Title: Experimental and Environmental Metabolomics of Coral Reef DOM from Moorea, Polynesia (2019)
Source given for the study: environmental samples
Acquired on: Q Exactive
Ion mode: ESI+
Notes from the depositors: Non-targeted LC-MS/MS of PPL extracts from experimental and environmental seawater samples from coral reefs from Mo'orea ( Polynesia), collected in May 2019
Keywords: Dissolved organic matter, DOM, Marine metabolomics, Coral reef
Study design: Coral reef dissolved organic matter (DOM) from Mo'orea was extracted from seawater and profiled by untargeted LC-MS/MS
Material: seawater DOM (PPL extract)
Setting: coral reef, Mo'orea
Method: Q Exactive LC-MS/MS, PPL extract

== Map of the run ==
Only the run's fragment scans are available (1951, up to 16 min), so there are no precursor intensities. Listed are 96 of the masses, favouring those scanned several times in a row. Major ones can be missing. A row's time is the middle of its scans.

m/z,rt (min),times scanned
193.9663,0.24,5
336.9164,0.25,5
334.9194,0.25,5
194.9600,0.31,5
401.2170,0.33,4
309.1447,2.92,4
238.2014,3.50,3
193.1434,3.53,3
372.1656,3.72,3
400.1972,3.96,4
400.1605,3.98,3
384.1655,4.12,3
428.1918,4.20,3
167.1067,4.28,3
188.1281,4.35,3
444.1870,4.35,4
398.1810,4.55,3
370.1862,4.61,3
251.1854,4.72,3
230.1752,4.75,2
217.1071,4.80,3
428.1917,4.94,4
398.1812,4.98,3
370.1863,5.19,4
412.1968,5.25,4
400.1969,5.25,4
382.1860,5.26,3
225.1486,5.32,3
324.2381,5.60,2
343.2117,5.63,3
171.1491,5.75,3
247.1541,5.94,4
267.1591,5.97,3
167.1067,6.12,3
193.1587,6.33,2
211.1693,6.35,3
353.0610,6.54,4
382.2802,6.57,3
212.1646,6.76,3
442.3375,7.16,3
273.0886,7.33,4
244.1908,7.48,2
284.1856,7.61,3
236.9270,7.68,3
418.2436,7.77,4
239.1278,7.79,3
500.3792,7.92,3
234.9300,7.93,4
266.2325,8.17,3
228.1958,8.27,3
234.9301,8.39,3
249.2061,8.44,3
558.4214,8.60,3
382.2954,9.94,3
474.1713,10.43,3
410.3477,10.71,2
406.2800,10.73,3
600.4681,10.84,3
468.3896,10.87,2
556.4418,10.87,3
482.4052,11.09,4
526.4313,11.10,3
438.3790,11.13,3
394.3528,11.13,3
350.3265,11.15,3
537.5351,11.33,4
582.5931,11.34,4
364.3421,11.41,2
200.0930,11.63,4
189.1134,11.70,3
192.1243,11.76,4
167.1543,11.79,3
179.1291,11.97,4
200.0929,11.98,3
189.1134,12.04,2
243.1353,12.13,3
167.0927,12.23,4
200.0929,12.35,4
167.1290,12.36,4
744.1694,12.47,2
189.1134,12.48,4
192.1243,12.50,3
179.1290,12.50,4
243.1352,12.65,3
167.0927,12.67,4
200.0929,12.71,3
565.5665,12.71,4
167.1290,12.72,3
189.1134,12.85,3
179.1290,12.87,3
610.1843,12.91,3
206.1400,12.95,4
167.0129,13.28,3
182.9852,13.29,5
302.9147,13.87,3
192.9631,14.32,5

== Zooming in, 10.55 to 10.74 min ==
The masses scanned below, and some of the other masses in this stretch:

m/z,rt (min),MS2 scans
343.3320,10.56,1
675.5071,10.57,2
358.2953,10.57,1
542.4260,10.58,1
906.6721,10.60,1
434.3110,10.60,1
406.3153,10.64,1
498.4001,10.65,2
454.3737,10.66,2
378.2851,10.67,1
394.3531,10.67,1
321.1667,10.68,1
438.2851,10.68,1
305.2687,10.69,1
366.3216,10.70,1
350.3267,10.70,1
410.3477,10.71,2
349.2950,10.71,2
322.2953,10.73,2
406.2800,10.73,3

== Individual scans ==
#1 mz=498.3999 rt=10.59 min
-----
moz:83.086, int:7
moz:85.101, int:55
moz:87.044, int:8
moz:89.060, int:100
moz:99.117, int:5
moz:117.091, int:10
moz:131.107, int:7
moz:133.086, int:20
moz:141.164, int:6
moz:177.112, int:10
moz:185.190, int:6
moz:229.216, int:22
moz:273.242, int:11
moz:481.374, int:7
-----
Tentatively CCCCCCCCCCCOCCOCCOCCOCCOCCOCCOCCO or a related isomer (C25H52O8, [M+NH4]+). Likely class: Organooxygen compounds.
Assigned peaks: 481.374 = C25H53O8+ loss of NH3 | 273.242 = C16H33O3+ | 229.216 = C14H29O2+ | 185.190 = C12H25O+ | 177.112 = C8H17O4+ | 141.164 = C10H21+ | 133.086 = C6H13O3+ | 131.107 = C7H15O2+ | 117.091 = C6H13O2+ | 99.117 = C7H15+ | 89.060 = C4H9O2+ | 87.044 = C4H7O2+ | 85.101 = C6H13+ | 83.086 = C6H11+

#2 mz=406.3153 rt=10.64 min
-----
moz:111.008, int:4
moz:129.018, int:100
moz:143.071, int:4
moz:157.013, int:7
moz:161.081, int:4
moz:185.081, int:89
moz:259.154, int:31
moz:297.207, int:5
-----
C21H44NO6+; most likely C21H40O6 as [M+NH4]+. No structure assigned. A better scan would help confirm this.
Assigned peaks: 185.081 = C9H13O4+ | 161.081 = C7H13O4+ | 143.071 = C7H11O3+ | 129.018 = C5H5O4+ | 111.008 = C5H3O3+
Ranked candidates for C21H40O6 [M+NH4]+: CCCCOCCOCCOC(=O)CCCCCCCCCCCC(=O)O (in silico): 0.12 | not listed: 0.88

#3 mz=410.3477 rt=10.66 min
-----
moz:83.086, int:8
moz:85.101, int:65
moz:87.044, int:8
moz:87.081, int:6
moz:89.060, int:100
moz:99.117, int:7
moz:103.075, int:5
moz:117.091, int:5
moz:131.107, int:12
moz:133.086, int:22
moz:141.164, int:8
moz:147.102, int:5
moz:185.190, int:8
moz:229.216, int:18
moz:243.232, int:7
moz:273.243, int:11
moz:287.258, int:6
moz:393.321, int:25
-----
Tentatively 2-[2-[2-[2-(2-undecoxyethoxy)ethoxy]ethoxy]ethoxy]ethanol, CCCCCCCCCCCOCCOCCOCCOCCOCCO or a related isomer (C21H44O6, [M+NH4]+).
Assigned peaks: 393.321 = C21H45O6+ loss of NH3 | 185.190 = C12H25O+ | 147.102 = C7H15O3+ | 141.164 = C10H21+ | 131.107 = C7H15O2+ | 117.091 = C6H13O2+ | 103.075 = C5H11O2+ | 99.117 = C7H15+ | 87.081 = C5H11O+ | 87.044 = C4H7O2+ | 85.101 = C6H13+ | 83.086 = C6H11+

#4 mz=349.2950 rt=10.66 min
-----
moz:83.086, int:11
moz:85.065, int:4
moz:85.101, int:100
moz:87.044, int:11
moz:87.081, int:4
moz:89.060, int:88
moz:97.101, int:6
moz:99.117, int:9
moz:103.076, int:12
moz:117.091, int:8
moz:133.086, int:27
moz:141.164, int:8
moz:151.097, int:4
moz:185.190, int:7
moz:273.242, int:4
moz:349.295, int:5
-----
C19H41O5+; most likely C19H40O5 as [M+H]+. No structure assigned. Likely class: Organooxygen compounds.
Assigned peaks: 349.295 = C19H41O5+ precursor | 273.242 = C16H33O3+ loss of C3H8O2 | 185.190 = C12H25O+ loss of C7H16O4 | 151.097 = C6H15O4+ loss of C13H26O | 141.164 = C10H21+ | 117.091 = C6H13O2+ | 103.076 = C5H11O2+ | 99.117 = C7H15+ | 97.101 = C7H13+ | 87.081 = C5H11O+ | 87.044 = C4H7O2+ | 85.101 = C6H13+ | 85.065 = C5H9O+ | 83.086 = C6H11+
Ranked candidates for C19H40O5 [M+H]+: CCCCCCCCCCOCCOCCOCCOCC(C)O (in silico): 0.08 | CCCCCCCCCCOCC(C)OCCOCCOCCO (in silico): 0.03 | CCCCCCCCCCOCCOCCOCCOCCCO (in silico): 0.03 | not listed: 0.86

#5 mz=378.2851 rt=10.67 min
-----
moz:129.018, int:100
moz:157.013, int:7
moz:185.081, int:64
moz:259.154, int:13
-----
C19H40NO6+; most likely C19H36O6 as [M+NH4]+. No structure assigned.
Assigned peaks: 185.081 = C9H13O4+ | 129.018 = C5H5O4+

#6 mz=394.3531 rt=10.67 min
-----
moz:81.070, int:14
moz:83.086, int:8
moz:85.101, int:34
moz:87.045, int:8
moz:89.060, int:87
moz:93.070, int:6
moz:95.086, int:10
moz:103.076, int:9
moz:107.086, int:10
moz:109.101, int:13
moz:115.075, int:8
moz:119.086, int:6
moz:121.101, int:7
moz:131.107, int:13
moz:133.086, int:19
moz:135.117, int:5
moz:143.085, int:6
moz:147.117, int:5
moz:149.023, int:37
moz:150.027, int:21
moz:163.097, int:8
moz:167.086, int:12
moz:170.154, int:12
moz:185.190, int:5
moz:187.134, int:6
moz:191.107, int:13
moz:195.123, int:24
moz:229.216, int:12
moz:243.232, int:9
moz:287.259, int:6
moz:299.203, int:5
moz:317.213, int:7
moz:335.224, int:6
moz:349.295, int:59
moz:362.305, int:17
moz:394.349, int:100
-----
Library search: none. No confident formula. Mass differences fit C2H7N to 349.295. By mass alone: 170.154 C10H20NO+, 163.097 C7H15O4+, 147.117 C11H15+, 143.085 C11H11+, 135.117 C10H15+, 133.086 C6H13O3+, 131.107 C7H15O2+, 121.101 C9H13+, 119.086 C9H11+, 115.075 C6H11O2+, 109.101 C8H13+, 107.086 C8H11+, 103.076 C5H11O2+, 95.086 C7H11+, 93.070 C7H9+, 89.060 C4H9O2+, 87.045 C4H7O2+, 85.101 C6H13+, 83.086 C6H11+, 81.070 C6H9+.

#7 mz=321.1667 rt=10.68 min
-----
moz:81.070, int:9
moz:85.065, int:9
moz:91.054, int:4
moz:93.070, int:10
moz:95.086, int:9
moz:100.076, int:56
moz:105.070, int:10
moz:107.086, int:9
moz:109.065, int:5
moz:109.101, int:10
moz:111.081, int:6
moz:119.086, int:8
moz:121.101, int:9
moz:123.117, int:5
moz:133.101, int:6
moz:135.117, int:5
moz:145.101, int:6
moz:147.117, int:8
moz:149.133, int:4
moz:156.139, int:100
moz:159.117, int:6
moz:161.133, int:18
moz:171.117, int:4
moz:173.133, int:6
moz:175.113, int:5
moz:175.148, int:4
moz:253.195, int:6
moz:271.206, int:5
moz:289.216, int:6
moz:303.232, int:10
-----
Ion formula probably C16H26NaO5+. This ion alone may not settle the call. Much of the strong signal is not assigned to this ion.

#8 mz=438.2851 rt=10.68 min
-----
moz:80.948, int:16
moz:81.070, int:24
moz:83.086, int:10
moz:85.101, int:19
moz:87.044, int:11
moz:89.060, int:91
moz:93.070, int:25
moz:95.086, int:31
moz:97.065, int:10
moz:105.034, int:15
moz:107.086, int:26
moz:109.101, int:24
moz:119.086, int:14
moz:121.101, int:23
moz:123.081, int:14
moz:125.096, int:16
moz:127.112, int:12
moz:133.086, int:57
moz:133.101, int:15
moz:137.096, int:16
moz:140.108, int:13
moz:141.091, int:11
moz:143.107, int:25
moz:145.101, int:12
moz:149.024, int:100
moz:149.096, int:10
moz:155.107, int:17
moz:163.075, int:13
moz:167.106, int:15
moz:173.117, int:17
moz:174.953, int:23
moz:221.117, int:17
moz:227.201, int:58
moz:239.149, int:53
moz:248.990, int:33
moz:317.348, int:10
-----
C24H40NO6+; most likely C24H36O6 as [M+NH4]+. No structure assigned.
Assigned peaks: 239.149 = C10H23O6+ loss of C14H17N | 227.201 = C14H27O2+ | 221.117 = C13H17O3+ | 173.117 = C9H17O3+ | 167.106 = C10H15O2+ | 163.075 = C10H11O2+ | 155.107 = C9H15O2+ | 149.096 = C10H13O+ | 149.024 = C8H5O3+ | 145.101 = C11H13+ | 143.107 = C8H15O2+ | 141.091 = C8H13O2+ | 137.096 = C9H13O+ | 133.101 = C10H13+ | 127.112 = C8H15O+ | 125.096 = C8H13O+ | 123.081 = C8H11O+ | 121.101 = C9H13+ | 119.086 = C9H11+ | 109.101 = C8H13+ | 107.086 = C8H11+ | 105.034 = C7H5O+ | 97.065 = C6H9O+ | 95.086 = C7H11+ | 93.070 = C7H9+ | 87.044 = C4H7O2+ | 85.101 = C6H13+ | 83.086 = C6H11+ | 81.070 = C6H9+

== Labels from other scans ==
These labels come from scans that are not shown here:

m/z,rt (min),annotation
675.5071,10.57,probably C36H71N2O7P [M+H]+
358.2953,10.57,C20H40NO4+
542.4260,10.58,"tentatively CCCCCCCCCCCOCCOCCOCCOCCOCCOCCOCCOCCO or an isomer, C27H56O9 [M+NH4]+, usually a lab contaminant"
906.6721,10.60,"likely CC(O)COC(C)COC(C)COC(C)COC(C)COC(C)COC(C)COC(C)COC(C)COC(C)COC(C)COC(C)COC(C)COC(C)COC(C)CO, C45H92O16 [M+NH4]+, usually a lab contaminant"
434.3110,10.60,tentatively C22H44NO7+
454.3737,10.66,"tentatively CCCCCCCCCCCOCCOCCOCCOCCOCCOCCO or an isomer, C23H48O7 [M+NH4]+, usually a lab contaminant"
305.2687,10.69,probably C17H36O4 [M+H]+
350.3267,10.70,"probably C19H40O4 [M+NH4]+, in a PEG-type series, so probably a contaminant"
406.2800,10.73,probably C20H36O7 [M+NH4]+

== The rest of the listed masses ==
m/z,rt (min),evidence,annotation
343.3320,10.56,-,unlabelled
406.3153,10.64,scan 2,probably C21H40O6 [M+NH4]+
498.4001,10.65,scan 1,"tentatively CCCCCCCCCCCOCCOCCOCCOCCOCCOCCOCCO or an isomer, C25H52O8 [M+NH4]+, usually a lab contaminant"
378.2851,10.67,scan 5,probably C19H36O6 [M+NH4]+
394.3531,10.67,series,"likely a PEG-type polymer or detergent, in a series 44.026 Da apart in neutral mass"
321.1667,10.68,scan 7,tentatively C16H26NaO5+ (the spectrum may be mixed)
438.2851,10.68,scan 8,probably C24H36O6 [M+NH4]+
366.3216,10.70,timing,probably [M+NH4]+ of the molecule that gives 349.2950 (C19H40O5)
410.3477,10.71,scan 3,"tentatively 2-[2-[2-[2-(2-undecoxyethoxy)ethoxy]ethoxy]ethoxy]ethanol or an isomer, C21H44O6 [M+NH4]+, usually a lab contaminant"
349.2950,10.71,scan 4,probably C19H40O5 [M+H]+
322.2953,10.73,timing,probably [M+NH4]+ of the molecule that gives 305.2687 (C17H36O4)

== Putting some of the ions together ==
- At 10.69 min, 2 masses probably come from one molecule, C17H36O4: 305.2687 [M+H]+ and 322.2953 [M+NH4]+.
- At 10.71 min, 2 masses probably come from one molecule, C19H40O5: 349.2950 [M+H]+ and 366.3216 [M+NH4]+.